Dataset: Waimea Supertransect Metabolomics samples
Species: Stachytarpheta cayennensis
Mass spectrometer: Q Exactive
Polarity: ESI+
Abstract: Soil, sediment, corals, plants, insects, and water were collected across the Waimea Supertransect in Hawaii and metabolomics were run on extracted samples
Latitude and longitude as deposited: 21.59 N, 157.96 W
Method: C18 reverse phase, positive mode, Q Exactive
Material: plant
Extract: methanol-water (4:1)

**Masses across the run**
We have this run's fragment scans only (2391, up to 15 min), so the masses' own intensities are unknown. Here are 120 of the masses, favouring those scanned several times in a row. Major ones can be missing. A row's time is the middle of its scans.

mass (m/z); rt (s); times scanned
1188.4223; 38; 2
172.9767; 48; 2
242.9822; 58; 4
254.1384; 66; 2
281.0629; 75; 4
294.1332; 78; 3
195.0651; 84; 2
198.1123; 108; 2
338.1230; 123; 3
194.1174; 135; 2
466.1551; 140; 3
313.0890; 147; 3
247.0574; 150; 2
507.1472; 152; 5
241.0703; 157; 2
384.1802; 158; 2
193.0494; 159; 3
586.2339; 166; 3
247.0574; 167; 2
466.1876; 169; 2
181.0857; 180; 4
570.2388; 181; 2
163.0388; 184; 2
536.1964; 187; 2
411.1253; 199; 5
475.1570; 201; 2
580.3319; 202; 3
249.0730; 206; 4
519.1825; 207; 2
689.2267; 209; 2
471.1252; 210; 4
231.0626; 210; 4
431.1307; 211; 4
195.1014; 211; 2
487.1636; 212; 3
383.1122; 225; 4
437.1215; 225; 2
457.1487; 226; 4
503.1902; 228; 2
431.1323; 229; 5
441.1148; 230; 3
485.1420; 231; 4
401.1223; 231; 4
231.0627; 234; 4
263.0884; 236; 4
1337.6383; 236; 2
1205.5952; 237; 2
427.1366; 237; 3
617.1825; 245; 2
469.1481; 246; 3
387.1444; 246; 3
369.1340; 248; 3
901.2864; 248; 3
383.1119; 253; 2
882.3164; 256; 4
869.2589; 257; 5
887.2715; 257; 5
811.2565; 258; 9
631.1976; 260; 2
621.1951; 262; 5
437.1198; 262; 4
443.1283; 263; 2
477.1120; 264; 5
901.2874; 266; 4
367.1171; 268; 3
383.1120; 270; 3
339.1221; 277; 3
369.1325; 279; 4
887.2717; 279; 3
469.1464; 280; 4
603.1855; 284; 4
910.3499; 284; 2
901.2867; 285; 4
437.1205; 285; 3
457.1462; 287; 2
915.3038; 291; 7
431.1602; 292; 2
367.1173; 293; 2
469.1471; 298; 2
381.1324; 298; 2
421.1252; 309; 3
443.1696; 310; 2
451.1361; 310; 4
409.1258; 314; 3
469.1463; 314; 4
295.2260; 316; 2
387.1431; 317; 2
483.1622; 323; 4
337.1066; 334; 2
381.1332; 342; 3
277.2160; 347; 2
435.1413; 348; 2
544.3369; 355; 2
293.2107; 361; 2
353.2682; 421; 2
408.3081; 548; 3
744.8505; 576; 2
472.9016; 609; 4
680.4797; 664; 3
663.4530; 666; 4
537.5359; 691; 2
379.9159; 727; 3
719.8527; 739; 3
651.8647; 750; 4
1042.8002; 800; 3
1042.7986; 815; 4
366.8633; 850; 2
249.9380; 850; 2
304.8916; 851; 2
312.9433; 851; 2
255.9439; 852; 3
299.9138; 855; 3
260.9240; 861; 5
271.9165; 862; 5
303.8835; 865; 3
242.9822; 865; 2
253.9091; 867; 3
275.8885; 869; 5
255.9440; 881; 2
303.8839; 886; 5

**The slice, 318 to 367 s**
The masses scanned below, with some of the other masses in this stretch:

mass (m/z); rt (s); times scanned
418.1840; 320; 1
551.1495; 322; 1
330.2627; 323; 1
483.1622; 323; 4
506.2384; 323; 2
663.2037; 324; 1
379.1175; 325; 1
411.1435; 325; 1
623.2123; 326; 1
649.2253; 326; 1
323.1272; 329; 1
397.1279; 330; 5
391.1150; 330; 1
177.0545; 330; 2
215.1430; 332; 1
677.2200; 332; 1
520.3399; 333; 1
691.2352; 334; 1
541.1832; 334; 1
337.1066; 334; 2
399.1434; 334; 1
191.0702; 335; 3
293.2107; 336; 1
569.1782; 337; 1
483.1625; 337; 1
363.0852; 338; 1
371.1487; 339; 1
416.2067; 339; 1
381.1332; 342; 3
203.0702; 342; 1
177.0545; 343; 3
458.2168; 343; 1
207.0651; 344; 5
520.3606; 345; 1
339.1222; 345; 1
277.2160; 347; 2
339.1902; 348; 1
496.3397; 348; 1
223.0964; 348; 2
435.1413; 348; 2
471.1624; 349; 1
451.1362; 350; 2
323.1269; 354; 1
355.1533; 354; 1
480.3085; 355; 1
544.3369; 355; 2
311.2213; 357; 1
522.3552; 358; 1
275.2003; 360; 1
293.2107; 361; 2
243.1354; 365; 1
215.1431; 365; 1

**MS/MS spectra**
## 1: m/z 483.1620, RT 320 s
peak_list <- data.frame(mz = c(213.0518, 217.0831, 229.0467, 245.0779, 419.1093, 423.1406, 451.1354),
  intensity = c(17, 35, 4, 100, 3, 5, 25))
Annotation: Fragment formulas: 245.0779 C12H14NaO4+, 217.0831 C11H14NaO3+, 213.0518 C11H10NaO3+. Best ion formula, uncertain: C24H28NaO9+. Estimated probability 0.62.
Ranked candidates for C24H28O9 [M+Na]+:
  COC(=O)C=CC1=CC2C(=O)C(OC)(OC)C1C(C(=O)OC)C2c1ccc(OC)c(OC)c1, p=0.36
  other, p=0.64

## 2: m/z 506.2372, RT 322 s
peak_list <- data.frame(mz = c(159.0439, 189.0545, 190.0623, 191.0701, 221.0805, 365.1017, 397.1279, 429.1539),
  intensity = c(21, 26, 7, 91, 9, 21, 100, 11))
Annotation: Likely formula C26H32O9 ([M+NH4]+, ion C26H36NO9+). Estimated probability 0.72.

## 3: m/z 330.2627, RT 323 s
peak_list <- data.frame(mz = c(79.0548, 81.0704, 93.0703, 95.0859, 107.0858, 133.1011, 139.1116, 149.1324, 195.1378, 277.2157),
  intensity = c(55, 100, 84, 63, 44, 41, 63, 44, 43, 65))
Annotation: Assigned product ions: 277.2157 C18H29O2+, 95.0859 C7H11+, 93.0703 C7H9+, 81.0704 C6H9+. Likely formula C18H32O4 ([M+NH4]+, ion C18H36NO4+). Estimated probability 0.94.

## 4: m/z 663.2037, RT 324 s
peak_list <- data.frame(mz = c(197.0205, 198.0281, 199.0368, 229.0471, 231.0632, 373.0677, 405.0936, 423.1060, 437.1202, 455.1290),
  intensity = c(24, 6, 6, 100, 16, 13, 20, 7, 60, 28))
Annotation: Fragments: 437.1202 C22H22NaO8+, 423.1060 C21H20NaO8+, 373.0677 C20H14NaO6+, 231.0632 C11H12NaO4+, 229.0471 C11H10NaO4+, 197.0205 C10H6NaO3+. Likely formula C33H36O13 ([M+Na]+, ion C33H36NaO13+). Estimated probability 0.74.

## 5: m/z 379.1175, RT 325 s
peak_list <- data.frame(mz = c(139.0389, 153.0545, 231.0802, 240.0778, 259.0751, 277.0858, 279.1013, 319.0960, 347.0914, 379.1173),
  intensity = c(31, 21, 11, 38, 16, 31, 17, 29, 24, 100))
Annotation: Assigned product ions: 277.0858 C18H13O3+, 139.0389 C7H7O3+. The ion is C22H19O6+. Estimated probability 0.92.

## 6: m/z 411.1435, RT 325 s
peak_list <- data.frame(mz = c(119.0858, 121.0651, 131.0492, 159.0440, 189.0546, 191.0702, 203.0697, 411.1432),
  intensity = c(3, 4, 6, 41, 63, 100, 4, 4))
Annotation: The ion is C23H23O7+. Another ion of the same compound would help confirm this. Estimated probability 0.91.

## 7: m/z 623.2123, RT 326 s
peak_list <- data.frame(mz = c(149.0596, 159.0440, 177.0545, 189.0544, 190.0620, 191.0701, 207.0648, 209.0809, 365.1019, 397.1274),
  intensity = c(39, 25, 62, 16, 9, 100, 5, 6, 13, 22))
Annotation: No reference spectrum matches. Candidate ion formulas, none certain: C33H35O12+ 0.70. If right, neutral C33H34O12, [M+H]+. If C33H35O12+: assigned ions: 397.1274 C22H21O7+, 191.0701 C11H11O3+, 189.0544 C11H9O3+, 177.0545 C10H9O3+, 159.0440 C10H7O2+, 149.0596 C9H9O2+.

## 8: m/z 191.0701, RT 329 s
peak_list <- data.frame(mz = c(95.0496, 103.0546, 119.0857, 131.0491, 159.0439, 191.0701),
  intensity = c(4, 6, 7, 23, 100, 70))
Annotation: Fragment formulas: 159.0439 C10H7O2+, 131.0491 C9H7O+, 119.0857 C9H11+. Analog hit: Sinapyl alcohol | COc1cc(C=CCO)cc(OC)c1O | [M+H-H2O]+ | delta -2.0157 | -H2. That gives C11H11O3+. The formula is firmer than the structure.

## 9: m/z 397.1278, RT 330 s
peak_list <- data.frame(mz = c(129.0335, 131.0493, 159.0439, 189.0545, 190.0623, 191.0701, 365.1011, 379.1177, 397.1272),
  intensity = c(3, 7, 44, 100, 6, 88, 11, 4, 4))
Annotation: Peaks explained: 191.0701 C11H11O3+, 189.0545 C11H9O3+. The ion is C22H21O7+. Estimated probability 0.99.

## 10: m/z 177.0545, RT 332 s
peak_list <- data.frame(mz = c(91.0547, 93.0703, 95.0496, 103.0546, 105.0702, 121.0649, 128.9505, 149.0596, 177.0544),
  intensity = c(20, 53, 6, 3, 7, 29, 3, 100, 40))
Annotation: Assigned product ions: 149.0596 C9H9O2+, 121.0649 C8H9O+, 93.0703 C7H9+. The ion is C10H9O3+. Estimated probability 1.00. Likely class: Benzofurans.

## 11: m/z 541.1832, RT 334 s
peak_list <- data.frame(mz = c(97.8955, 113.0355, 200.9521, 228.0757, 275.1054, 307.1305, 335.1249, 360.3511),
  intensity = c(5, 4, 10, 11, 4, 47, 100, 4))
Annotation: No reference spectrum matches. Candidate ion formulas, none certain: C25H34O11P+ 0.52. If right, neutral C25H33O11P, [M+H]+.

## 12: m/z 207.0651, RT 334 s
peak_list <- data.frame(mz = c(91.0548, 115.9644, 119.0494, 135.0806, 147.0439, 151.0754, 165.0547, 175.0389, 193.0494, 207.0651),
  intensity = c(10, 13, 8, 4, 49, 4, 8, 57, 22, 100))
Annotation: Peaks explained: 175.0389 C10H7O3+, 147.0439 C9H7O2+. The ion is C11H11O4+. Estimated probability 1.00.

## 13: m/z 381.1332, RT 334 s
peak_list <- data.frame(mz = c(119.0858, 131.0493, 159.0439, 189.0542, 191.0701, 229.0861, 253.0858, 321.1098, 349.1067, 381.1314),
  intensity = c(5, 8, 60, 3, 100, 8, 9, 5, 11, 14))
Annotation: Fragment formulas: 349.1067 C21H17O5+, 253.0858 C16H13O3+, 191.0701 C11H11O3+, 159.0439 C10H7O2+. Best ion formula, uncertain: C22H21O6+. Estimated probability 0.73.

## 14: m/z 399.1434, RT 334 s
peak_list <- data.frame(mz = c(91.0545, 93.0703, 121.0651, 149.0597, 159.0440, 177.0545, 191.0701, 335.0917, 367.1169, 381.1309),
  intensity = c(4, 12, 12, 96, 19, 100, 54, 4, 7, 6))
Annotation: Assigned ions: 177.0545 C10H9O3+, 149.0597 C9H9O2+. The ion is C22H23O7+. Estimated probability 0.92.

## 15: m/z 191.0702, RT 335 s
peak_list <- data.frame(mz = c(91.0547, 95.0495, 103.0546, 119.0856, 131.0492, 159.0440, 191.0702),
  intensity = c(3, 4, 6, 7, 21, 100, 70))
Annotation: Peaks explained: 159.0440 C10H7O2+, 131.0492 C9H7O+. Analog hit: Sinapyl alcohol | COc1cc(C=CCO)cc(OC)c1O | [M+H-H2O]+ | delta -2.0157 | -H2. Ion formula C11H11O3+. The link is tentative.

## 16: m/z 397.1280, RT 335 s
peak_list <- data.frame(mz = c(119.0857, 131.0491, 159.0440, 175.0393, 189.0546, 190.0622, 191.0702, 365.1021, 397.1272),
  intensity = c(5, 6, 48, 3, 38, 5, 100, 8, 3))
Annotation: Peaks explained: 365.1021 C21H17O6+, 191.0702 C11H11O3+, 189.0546 C11H9O3+, 159.0440 C10H7O2+. The ion is C22H21O7+. Estimated probability 0.99.

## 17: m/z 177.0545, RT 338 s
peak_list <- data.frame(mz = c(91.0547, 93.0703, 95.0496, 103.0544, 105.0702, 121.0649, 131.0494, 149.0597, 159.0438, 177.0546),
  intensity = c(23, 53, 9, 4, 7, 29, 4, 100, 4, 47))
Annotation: Assigned ions: 149.0597 C9H9O2+, 121.0649 C8H9O+, 93.0703 C7H9+. The ion is C10H9O3+. Estimated probability 1.00.

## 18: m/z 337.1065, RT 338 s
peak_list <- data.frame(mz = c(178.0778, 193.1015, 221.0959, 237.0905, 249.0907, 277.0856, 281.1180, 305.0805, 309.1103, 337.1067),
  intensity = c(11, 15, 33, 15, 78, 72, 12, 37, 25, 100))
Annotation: Assigned product ions: 305.0805 C19H13O4+, 277.0856 C18H13O3+, 249.0907 C17H13O2+, 237.0905 C16H13O2+, 221.0959 C16H13O+, 193.1015 C15H13+. Best ion formula, uncertain: C20H17O5+. Estimated probability 0.66.

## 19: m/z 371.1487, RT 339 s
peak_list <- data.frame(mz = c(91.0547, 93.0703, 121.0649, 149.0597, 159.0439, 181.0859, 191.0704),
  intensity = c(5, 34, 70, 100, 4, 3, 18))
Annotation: Fragments: 149.0597 C9H9O2+, 121.0649 C8H9O+, 93.0703 C7H9+. The ion is C21H23O6+. Estimated probability 0.97.

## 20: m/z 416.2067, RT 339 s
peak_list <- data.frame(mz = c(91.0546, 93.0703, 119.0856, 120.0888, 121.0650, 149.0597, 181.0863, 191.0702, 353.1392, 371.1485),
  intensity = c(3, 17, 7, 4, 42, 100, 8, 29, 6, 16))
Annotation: Fragment formulas: 191.0702 C11H11O3+, 149.0597 C9H9O2+, 121.0650 C8H9O+. Best ion formula, uncertain: C23H30NO6+. Estimated probability 0.51.

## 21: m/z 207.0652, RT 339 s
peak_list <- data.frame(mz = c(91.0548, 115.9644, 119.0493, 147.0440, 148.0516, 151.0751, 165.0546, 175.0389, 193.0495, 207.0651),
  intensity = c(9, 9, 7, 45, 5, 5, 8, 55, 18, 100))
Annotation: Assigned ions: 193.0495 C10H9O4+, 175.0389 C10H7O3+, 147.0440 C9H7O2+. The ion is C11H11O4+. Estimated probability 1.00.

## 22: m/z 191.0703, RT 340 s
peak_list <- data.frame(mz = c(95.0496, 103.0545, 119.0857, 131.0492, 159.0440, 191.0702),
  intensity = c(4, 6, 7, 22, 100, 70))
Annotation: Assigned ions: 159.0440 C10H7O2+, 131.0492 C9H7O+, 119.0857 C9H11+. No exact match. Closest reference: Sinapyl alcohol, COc1cc(C=CCO)cc(OC)c1O ([M+H-H2O]+ 193.0859), shifted by -2.0157 (-H2). Ion formula C11H11O3+. The formula is firmer than the structure.

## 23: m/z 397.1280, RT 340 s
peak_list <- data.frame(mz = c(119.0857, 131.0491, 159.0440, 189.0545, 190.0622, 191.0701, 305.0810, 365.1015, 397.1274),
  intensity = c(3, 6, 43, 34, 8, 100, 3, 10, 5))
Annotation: Assigned ions: 365.1015 C21H17O6+, 191.0701 C11H11O3+, 189.0545 C11H9O3+, 159.0440 C10H7O2+, 131.0491 C9H7O+. The ion is C22H21O7+. Estimated probability 0.99.

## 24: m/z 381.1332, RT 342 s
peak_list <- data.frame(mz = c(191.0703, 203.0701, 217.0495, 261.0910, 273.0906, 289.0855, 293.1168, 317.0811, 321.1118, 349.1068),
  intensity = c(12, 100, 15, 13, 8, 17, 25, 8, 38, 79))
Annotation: Assigned product ions: 349.1068 C21H17O5+, 321.1118 C20H17O4+, 293.1168 C19H17O3+, 203.0701 C12H11O3+. The ion is C22H21O6+. Estimated probability 0.99.

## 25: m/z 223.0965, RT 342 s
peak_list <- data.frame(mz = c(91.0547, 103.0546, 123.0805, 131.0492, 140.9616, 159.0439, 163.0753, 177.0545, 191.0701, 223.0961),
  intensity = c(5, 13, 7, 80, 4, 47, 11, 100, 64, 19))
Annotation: The ion is C12H15O4+. Estimated probability 1.00.

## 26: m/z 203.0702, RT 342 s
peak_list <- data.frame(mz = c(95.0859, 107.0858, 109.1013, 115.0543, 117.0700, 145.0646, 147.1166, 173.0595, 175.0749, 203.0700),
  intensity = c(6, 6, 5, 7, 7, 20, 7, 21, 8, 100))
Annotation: Fragments: 175.0749 C11H11O2+, 173.0595 C11H9O2+, 145.0646 C10H9O+. The ion is C12H11O3+. Estimated probability 1.00.
Ranked candidates for C12H12O4 [M+H-H2O]+:
  8-(hydroxymethyl)-7-methoxy-4-methylchromen-2-one, COc1ccc2c(C)cc(=O)oc2c1CO, p=0.16
  COc1ccc2c(=O)oc(C)cc2c1CO (in silico), p=0.07
  other, p=0.77

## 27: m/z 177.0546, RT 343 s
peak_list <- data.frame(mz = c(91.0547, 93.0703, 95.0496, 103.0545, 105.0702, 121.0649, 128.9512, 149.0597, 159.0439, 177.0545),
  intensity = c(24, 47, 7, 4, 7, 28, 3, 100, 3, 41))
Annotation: Fragments: 149.0597 C9H9O2+, 93.0703 C7H9+. The ion is C10H9O3+. Estimated probability 1.00. Likely class: Benzofurans.

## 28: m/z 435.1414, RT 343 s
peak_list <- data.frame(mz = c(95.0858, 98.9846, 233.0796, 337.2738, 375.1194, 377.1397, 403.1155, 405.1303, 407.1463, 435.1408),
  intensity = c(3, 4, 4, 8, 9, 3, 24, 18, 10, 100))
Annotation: Fragment formulas: 407.1463 C22H24NaO6+, 405.1303 C22H22NaO6+, 403.1155 C22H20NaO6+, 233.0796 C11H14NaO4+. Likely formula C23H24O7 ([M+Na]+, ion C23H24NaO7+). Estimated probability 0.89.

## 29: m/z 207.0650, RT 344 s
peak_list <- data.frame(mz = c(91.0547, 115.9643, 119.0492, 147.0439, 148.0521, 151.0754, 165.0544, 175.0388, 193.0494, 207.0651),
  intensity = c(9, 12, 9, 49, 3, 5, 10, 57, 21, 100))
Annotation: Fragment formulas: 193.0494 C10H9O4+, 175.0388 C10H7O3+, 147.0439 C9H7O2+. The ion is C11H11O4+. Estimated probability 1.00.

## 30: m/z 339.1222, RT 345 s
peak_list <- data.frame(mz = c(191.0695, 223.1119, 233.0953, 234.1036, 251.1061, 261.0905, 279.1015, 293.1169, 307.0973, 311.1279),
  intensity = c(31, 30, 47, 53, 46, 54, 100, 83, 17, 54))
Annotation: Assigned ions: 311.1279 C19H19O4+, 293.1169 C19H17O3+, 279.1015 C18H15O3+, 261.0905 C18H13O2+. The ion is C20H19O5+. Estimated probability 0.98.
Ranked candidates for C20H18O5 [M+H]+:
  Methyl tanshinonate, COC(=O)C1(C)CCCc2c1ccc1c2C(=O)C(=O)c2c(C)coc2-1, p=0.26
  methyl 2-benzyl-4-methoxy-5-oxo-3-phenylfuran-2-carboxylate, COC(=O)C1(Cc2ccccc2)OC(=O)C(OC)=C1c1ccccc1, p=0.05
  COC(=O)C1(c2ccc(C)cc2)OC(=O)C=C1c1ccc(OC)cc1, p=0.04
  other, p=0.65

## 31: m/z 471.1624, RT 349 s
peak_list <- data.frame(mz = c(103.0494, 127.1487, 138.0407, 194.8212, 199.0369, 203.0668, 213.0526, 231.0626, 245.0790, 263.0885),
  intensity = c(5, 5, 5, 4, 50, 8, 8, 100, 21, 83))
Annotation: Fragments: 263.0885 C12H16NaO5+, 231.0626 C11H12NaO4+. Likely formula C23H28O9 ([M+Na]+, ion C23H28NaO9+). Estimated probability 0.93.

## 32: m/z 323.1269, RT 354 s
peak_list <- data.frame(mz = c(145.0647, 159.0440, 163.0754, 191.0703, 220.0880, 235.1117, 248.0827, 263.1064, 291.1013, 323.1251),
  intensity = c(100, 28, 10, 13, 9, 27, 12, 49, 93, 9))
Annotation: Fragments: 291.1013 C19H15O3+, 263.1064 C18H15O2+, 159.0440 C10H7O2+, 145.0647 C10H9O+. Best ion formula, uncertain: C20H19O4+. Estimated probability 0.70.

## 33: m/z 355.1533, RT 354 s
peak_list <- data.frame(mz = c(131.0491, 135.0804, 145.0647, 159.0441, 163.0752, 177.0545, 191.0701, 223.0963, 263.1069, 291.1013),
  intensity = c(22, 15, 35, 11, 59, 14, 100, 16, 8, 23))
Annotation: The ion is C21H23O5+. Estimated probability 0.99.

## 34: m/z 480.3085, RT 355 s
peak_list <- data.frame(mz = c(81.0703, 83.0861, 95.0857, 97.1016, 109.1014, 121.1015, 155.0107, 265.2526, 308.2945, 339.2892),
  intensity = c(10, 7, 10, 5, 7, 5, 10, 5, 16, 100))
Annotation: Fragments: 339.2892 C21H39O3+, 308.2945 C20H38NO+. Level 3: LPE 18:1 | C23H46NO7P | [M+H]+. The chain is known only by its carbons and double bonds.

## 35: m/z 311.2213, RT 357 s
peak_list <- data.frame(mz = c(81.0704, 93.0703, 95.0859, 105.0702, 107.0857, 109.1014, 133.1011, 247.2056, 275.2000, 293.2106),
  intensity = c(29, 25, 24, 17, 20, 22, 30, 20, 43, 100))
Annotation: Fragments: 293.2106 C18H29O3+, 275.2000 C18H27O2+, 133.1011 C10H13+. The ion is C18H31O4+. Estimated probability 1.00.

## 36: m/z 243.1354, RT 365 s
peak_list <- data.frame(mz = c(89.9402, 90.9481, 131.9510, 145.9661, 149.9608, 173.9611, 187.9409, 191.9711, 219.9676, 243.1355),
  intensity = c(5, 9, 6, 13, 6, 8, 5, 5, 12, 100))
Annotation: The ion is C14H20NaO2+. A better scan would help confirm this.

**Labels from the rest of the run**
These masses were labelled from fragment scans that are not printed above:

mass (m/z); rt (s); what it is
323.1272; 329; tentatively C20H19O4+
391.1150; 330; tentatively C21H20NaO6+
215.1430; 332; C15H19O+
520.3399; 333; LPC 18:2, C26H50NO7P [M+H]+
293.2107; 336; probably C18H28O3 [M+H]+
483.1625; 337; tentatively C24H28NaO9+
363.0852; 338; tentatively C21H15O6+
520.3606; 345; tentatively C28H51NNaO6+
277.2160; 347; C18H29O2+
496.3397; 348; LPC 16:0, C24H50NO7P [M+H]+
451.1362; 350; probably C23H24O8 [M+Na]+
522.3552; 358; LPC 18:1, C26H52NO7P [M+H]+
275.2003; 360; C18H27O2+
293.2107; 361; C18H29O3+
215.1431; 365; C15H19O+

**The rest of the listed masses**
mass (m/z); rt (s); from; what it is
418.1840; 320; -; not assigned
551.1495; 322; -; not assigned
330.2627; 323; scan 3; probably C18H32O4 [M+NH4]+
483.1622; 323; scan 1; tentatively C24H28NaO9+
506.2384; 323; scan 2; probably C26H32O9 [M+NH4]+
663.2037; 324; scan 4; probably C33H36O13 [M+Na]+
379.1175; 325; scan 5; C22H19O6+
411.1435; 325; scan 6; probably C23H23O7+
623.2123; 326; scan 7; not assigned
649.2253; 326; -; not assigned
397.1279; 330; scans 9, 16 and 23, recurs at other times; C22H21O7+ (perhaps background, or a peak's tail)
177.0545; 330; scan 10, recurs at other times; C10H9O3+ (perhaps background, or a peak's tail)
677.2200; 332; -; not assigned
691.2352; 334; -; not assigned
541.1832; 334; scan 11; not assigned
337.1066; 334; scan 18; tentatively C20H17O5+
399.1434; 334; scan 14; C22H23O7+
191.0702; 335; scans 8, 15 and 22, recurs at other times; C11H11O3+ (perhaps background, or a peak's tail)
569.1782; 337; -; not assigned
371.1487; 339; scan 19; C21H23O6+
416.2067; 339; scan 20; tentatively C23H30NO6+
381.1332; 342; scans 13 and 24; tentatively C22H21O6+
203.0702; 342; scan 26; C12H11O3+
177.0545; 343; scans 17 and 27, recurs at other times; C10H9O3+ (perhaps background, or a peak's tail)
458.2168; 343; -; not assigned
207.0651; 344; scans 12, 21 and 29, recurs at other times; C11H11O4+ (perhaps background, or a peak's tail)
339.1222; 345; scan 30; C20H19O5+
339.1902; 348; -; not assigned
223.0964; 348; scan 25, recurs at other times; C12H15O4+ (perhaps background, or a peak's tail)
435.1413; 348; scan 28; probably C23H24O7 [M+Na]+
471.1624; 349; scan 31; probably C23H28O9 [M+Na]+
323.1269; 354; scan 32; tentatively C20H19O4+
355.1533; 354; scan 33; C21H23O5+
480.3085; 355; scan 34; LPE 18:1, C23H46NO7P [M+H]+
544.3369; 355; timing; probably [M+Na]+ of the molecule that gives 522.3552 (LPC 18:1)
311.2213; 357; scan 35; C18H31O4+
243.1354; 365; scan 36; probably C14H20NaO2+

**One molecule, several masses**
- At 358 s, 2 masses probably come from one molecule, LPC 18:1 (C26H52NO7P): 522.3552 [M+H]+ and 544.3369 [M+Na]+.